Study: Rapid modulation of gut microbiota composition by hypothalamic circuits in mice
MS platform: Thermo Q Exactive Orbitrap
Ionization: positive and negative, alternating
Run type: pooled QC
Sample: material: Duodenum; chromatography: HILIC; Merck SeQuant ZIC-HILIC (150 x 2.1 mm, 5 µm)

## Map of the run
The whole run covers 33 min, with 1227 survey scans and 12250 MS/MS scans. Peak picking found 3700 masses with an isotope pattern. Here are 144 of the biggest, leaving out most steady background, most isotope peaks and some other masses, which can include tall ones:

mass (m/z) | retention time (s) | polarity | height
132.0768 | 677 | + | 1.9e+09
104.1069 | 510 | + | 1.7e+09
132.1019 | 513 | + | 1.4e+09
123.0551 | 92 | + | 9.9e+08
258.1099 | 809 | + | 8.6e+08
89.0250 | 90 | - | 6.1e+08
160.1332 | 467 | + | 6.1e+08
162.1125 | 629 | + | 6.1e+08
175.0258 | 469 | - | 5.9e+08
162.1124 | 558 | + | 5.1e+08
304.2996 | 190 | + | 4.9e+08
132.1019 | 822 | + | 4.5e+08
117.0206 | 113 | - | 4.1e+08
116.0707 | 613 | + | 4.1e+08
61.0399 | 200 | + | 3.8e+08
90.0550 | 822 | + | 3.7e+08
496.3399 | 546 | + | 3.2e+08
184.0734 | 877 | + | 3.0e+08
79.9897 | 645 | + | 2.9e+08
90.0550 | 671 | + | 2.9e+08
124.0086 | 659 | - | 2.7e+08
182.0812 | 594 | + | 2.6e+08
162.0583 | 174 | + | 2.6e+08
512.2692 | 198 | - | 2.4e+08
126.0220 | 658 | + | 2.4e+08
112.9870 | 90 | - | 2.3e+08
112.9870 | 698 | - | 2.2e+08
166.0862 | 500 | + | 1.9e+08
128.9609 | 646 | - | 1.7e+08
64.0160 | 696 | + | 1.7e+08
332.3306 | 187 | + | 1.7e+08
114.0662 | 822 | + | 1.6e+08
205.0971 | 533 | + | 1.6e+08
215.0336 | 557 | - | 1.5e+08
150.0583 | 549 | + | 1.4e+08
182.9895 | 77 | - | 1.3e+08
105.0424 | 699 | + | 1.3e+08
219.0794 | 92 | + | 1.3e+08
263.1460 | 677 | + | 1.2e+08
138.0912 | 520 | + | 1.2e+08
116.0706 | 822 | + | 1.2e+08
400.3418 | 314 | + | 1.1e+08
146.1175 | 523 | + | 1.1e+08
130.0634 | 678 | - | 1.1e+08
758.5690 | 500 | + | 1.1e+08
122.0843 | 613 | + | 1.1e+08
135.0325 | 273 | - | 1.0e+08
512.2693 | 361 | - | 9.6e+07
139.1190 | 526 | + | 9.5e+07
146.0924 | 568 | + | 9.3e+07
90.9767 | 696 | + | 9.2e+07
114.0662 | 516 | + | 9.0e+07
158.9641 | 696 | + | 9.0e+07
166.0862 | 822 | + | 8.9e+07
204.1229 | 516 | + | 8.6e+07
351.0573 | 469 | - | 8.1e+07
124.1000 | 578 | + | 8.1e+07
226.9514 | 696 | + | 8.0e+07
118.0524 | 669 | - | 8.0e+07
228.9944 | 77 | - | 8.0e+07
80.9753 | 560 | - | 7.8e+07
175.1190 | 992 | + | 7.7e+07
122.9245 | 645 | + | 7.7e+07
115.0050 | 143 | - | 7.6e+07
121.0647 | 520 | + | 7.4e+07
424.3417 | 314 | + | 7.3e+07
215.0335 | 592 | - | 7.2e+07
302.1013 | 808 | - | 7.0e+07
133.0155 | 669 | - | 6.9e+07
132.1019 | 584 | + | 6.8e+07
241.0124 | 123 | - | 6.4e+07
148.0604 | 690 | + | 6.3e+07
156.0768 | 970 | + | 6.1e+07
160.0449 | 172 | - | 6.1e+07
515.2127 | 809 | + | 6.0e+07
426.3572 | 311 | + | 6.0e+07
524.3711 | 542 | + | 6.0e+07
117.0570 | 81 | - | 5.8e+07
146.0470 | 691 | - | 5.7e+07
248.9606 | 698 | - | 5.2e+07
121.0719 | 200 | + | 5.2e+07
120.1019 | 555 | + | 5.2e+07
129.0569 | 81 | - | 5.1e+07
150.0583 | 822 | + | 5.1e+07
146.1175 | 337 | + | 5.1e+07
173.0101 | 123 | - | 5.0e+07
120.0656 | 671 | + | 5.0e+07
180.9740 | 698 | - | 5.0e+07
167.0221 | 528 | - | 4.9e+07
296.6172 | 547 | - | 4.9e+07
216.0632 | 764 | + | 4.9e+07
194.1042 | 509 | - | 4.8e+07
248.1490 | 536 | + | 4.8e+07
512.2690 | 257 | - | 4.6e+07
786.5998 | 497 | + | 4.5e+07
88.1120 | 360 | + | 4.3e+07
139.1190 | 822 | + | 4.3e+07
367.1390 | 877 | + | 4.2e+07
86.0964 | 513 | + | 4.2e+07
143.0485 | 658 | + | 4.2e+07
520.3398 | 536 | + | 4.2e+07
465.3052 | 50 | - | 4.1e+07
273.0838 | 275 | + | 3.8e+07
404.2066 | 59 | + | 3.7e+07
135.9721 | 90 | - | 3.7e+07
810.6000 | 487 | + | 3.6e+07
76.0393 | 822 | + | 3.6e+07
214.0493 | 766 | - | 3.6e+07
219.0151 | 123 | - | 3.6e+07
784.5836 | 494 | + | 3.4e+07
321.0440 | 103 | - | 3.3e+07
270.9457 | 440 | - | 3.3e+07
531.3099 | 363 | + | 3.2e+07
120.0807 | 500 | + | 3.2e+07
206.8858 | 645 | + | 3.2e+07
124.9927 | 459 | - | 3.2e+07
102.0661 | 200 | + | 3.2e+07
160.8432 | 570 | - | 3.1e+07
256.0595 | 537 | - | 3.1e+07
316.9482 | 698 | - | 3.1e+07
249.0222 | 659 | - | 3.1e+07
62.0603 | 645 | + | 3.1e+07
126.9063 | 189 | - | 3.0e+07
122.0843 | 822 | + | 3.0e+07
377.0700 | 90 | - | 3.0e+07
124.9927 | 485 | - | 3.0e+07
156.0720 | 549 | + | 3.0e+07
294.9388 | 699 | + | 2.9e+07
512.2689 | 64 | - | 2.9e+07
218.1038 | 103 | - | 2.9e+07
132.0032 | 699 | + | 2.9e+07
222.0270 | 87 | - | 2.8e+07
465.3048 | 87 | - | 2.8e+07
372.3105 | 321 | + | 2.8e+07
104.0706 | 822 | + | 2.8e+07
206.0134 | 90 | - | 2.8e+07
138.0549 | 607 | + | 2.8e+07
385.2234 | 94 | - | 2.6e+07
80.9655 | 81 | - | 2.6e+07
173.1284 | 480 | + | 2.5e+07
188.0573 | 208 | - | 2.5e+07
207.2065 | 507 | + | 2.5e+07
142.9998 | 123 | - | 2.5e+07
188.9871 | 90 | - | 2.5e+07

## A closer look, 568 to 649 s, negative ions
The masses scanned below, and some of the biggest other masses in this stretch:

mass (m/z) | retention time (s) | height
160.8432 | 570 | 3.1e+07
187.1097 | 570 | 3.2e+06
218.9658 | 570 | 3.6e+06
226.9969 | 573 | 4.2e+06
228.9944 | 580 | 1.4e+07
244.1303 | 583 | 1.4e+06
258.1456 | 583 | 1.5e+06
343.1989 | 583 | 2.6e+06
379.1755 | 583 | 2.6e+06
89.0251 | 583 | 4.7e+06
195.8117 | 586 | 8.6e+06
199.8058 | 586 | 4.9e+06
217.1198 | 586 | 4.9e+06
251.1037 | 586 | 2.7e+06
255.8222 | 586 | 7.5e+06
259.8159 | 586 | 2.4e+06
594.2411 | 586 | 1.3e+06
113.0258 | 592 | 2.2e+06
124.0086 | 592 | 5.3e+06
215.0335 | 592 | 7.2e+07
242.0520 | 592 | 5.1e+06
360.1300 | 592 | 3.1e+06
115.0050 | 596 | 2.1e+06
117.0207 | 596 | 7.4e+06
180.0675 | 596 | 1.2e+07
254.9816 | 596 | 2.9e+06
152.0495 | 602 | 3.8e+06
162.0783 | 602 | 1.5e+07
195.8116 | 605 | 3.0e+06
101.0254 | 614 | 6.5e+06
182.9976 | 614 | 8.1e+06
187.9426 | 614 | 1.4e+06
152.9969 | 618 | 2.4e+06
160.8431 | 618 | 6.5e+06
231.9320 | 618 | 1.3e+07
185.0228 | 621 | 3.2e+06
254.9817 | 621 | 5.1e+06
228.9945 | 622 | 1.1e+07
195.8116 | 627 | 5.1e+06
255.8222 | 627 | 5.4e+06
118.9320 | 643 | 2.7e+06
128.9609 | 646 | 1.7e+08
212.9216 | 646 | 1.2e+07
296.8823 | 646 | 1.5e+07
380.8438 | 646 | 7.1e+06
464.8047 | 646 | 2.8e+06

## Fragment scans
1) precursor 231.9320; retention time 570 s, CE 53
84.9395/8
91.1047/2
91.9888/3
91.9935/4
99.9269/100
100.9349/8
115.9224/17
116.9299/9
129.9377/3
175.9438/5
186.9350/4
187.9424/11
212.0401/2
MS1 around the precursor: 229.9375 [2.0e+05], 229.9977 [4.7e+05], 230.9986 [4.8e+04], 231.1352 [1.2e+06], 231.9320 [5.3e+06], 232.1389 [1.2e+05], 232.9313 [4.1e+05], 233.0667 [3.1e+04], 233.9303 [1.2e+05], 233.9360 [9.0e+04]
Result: Likely inorganic or metal-containing ion. Confidence 0.80.

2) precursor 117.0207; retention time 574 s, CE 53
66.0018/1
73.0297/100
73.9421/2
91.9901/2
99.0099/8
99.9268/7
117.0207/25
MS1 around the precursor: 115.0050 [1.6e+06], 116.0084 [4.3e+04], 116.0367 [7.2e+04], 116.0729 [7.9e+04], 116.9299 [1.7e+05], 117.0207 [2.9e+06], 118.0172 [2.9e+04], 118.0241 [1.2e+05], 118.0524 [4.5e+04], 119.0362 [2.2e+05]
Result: Tentative composition C5HN4-. This ion alone may not settle the call.

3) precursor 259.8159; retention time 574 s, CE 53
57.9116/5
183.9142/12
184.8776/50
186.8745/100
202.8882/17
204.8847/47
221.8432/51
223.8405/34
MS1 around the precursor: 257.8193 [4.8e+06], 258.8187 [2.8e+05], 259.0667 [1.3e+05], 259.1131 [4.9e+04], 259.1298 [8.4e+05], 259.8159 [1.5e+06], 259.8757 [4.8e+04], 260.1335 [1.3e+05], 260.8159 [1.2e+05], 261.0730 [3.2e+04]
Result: Likely inorganic or metal-containing ion. Confidence 0.80.

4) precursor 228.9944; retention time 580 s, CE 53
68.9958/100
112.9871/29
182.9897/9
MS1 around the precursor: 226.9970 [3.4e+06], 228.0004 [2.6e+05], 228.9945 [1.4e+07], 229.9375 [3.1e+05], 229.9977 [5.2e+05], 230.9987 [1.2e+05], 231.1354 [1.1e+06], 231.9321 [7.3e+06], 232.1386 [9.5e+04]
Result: Tentative composition C4H3F6O4-. Confidence 0.84.
Peaks: m/z 68.9958 CF3- | m/z 182.9897 C3HF6O2-

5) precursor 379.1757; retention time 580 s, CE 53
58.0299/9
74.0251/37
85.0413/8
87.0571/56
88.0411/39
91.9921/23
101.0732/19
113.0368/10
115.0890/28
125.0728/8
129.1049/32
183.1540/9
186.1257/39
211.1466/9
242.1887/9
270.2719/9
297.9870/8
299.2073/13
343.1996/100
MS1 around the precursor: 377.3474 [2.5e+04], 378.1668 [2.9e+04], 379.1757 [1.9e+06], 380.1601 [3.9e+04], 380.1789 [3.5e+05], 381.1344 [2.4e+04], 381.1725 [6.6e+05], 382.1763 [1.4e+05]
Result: Ion C15H28ClN4O5-, likely [M+Cl]- of C15H28N4O5; structure open. This ion alone may not settle the call. Confidence 0.82.
Peaks: m/z 58.0299 C2H4NO- | m/z 74.0251 C2H4NO2- | m/z 85.0413 C3H5N2O- | m/z 87.0571 C3H7N2O- | m/z 88.0411 C3H6NO2- | m/z 113.0368 C4H5N2O2- | m/z 125.0728 C6H9N2O- | m/z 186.1257 C8H16N3O2- | m/z 343.1996 C15H27N4O5-

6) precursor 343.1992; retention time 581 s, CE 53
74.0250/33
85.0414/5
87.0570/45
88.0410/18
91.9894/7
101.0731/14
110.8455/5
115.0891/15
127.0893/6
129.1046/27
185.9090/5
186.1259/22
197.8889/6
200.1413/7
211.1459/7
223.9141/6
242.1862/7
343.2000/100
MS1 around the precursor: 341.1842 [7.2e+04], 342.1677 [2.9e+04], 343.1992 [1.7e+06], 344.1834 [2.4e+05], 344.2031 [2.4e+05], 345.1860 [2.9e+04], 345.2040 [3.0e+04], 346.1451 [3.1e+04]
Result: Elutes with scan 5, and the two masses fit one molecule, C15H28N4O5, as [M+Cl]- there and [M-H]- here. The ion is then C15H27N4O5-.
Peaks: m/z 74.0250 C2H4NO2- | m/z 85.0414 C3H5N2O- | m/z 87.0570 C3H7N2O- | m/z 88.0410 C3H6NO2- | m/z 101.0731 C4H9N2O- | m/z 186.1259 C8H16N3O2- | m/z 200.1413 C9H18N3O2- | m/z 211.1459 C11H19N2O2- | m/z 343.2000 C15H27N4O5- precursor
Candidates for C15H28N4O5 [M-H]-, with the chance of each: CC(C)CC(N)C(=O)NC(C)C(=O)NC(C)C(=O)NC(C)C(=O)O: 0.17 | none of these: 0.83

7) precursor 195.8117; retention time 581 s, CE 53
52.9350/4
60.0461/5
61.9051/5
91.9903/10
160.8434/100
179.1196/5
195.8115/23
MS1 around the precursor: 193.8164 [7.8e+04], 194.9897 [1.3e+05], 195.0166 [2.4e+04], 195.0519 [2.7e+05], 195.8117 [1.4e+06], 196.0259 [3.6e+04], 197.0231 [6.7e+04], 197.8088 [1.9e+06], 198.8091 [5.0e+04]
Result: Likely inorganic or metal-containing ion. Confidence 0.65.

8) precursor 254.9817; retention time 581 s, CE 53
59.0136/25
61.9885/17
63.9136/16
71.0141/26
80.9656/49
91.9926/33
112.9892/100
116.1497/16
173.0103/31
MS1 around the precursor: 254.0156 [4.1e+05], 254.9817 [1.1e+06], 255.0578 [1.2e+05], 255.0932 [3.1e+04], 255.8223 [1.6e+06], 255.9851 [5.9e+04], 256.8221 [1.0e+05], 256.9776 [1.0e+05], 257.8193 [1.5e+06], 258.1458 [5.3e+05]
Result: Tentative composition C6H7O9S-.

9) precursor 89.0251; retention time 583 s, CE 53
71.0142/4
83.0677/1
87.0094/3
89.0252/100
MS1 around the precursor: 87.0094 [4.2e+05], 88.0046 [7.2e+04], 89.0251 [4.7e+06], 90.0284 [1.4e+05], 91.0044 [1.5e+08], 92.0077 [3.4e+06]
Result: Tentative composition C3H5O3-.

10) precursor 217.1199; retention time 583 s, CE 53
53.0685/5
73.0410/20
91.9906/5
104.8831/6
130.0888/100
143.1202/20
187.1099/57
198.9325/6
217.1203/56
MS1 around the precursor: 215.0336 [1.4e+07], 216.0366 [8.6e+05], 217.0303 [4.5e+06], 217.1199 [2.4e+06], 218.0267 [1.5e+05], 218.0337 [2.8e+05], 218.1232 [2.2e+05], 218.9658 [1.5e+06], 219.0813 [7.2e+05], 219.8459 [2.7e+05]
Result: Tentative composition C9H17N2O4-. This scan alone may not settle the call. The spectrum may be mixed.

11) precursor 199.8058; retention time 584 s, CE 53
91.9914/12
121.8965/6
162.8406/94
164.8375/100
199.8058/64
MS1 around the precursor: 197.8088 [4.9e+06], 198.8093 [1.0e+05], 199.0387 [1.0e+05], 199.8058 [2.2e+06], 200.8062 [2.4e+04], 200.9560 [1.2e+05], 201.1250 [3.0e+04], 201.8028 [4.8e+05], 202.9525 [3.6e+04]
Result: Likely inorganic or metal-containing ion. This scan alone may not settle the call. Confidence 0.76.

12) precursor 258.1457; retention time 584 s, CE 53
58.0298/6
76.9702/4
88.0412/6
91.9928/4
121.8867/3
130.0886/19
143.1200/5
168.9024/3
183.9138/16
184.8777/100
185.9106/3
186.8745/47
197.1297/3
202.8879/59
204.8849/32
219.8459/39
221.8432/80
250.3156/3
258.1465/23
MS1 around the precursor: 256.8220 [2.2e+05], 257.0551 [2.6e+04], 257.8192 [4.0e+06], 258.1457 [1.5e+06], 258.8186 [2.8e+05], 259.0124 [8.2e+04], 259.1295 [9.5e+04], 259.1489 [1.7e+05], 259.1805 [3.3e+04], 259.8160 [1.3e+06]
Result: Likely inorganic or metal-containing ion. Confidence 0.80. The spectrum may be mixed.

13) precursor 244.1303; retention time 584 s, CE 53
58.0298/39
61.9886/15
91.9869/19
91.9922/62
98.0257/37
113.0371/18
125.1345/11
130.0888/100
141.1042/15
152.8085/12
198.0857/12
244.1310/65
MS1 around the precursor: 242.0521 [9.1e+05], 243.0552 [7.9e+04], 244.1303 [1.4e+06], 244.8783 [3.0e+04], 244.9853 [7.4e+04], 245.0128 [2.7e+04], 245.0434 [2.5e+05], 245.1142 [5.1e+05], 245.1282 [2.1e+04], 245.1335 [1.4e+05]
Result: The ion is C10H18N3O4-.

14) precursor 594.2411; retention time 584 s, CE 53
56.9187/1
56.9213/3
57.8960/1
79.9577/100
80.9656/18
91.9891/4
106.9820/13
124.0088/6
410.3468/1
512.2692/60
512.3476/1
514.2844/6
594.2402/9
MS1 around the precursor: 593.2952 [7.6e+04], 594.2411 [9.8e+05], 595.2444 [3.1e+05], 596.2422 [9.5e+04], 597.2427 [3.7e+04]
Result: Tentative composition C26H44NO10S2-. Confidence 0.64.
Peaks: m/z 80.9656 HO3S- | m/z 512.2692 C26H42NO7S- | m/z 514.2844 C26H44NO7S- | m/z 594.2402 C26H44NO10S2- precursor
Candidates for C26H45NO10S2 [M-H]-, with the chance of each: 3-Sulfocholyltaurine, CC(CCC(=O)NCCS(=O)(=O)O)C1CCC2C3C(O)CC4CC(OS(=O)(=O)O)CCC4(C)C3CC(O)C12C: 0.06 | CC(CCC(=O)NCCS(=O)(=O)O)C1CCC2C3C(OS(=O)(=O)O)C(O)C4CC(O)CCC4(C)C3CCC12C: 0.04 | CC(CCC(=O)C(CN)S(=O)(=O)O)C1CCC2C3C(O)CC4CC(O)CC(S(=O)(=O)O)C4(C)C3CC(O)C12C: 0.04 | none of these: 0.86

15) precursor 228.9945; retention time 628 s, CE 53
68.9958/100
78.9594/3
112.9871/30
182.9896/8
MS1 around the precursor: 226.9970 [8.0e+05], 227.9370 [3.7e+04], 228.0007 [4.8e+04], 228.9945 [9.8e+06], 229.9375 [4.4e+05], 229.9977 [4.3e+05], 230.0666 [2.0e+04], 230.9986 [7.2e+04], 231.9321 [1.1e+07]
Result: Tentative composition C4H3F6O4-. Confidence 0.84.
Peaks: m/z 68.9958 CF3- | m/z 182.9896 C3HF6O2-

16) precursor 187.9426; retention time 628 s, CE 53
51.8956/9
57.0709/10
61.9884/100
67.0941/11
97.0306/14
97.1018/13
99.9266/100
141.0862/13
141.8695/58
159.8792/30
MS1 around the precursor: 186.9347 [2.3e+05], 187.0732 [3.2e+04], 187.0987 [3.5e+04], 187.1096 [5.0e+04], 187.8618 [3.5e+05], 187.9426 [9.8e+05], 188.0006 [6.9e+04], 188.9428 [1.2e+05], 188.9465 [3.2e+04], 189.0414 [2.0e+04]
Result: Likely inorganic or metal-containing ion. Confidence 0.80.

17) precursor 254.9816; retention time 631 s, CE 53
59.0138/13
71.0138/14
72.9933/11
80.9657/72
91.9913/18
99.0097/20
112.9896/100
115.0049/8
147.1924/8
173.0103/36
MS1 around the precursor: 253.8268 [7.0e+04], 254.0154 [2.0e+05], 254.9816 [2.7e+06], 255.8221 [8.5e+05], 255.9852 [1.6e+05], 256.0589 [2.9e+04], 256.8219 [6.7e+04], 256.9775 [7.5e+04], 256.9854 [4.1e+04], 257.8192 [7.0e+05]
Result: Tentative composition C6H7O9S-. Confidence 0.72.
Peaks: m/z 59.0138 C2H3O2- | m/z 71.0138 C3H3O2- | m/z 72.9933 C2HO3- | m/z 80.9657 HO3S- | m/z 99.0097 C4H3O3- | m/z 173.0103 C6H5O6-

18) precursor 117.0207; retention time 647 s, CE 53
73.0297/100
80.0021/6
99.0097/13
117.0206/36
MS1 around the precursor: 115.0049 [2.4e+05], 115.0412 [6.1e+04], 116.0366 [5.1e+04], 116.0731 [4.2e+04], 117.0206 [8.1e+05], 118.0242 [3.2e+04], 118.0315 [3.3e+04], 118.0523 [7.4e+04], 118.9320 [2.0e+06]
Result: Tentative composition C5HN4-. This ion alone may not settle the call.

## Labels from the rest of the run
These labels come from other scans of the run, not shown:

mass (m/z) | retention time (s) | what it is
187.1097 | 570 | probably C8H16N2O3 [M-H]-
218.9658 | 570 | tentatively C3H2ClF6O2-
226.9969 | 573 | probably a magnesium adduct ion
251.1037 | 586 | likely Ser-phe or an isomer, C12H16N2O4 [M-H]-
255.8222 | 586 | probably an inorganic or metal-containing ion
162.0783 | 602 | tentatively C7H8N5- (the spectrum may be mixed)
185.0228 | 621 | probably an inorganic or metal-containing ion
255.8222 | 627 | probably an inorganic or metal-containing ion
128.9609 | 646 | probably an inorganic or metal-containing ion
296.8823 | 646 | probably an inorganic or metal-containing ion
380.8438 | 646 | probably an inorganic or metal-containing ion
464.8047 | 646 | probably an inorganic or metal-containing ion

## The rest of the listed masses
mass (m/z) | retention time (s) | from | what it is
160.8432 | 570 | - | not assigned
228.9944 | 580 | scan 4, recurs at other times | tentatively C4H3F6O4- (perhaps background, or a peak's tail)
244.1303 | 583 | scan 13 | probably C10H18N3O4-
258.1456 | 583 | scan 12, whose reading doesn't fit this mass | not assigned
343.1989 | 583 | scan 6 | probably C15H28N4O5 [M-H]-
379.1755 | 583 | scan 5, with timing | probably [M+Cl]- of the molecule that gives 343.1989 (C15H28N4O5)
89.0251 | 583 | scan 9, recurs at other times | tentatively C3H5O3- (perhaps background, or a peak's tail)
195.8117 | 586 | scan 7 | probably an inorganic or metal-containing ion
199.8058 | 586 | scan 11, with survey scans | probably an isotope peak of 197.8088
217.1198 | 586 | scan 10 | tentatively C9H17N2O4- (the spectrum may be mixed)
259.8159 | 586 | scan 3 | probably an inorganic or metal-containing ion
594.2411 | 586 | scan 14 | tentatively C26H44NO10S2-
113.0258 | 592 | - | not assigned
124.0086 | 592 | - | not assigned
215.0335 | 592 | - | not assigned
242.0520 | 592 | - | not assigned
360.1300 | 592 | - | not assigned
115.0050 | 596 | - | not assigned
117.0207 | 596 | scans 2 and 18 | tentatively C5HN4-
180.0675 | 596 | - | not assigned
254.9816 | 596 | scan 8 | tentatively C6H7O9S-
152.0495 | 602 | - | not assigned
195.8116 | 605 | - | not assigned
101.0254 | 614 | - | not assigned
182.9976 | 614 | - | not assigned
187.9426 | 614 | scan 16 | probably an inorganic or metal-containing ion
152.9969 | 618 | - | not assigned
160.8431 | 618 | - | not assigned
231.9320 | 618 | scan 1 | probably an inorganic or metal-containing ion
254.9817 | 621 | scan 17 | tentatively C6H7O9S-
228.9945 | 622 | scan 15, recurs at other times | tentatively C4H3F6O4- (perhaps background, or a peak's tail)
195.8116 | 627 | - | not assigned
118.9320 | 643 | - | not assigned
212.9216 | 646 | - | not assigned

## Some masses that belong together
- At 583 s, 2 masses probably come from one molecule, C15H28N4O5: 343.1989 [M-H]- and 379.1755 [M+Cl]-.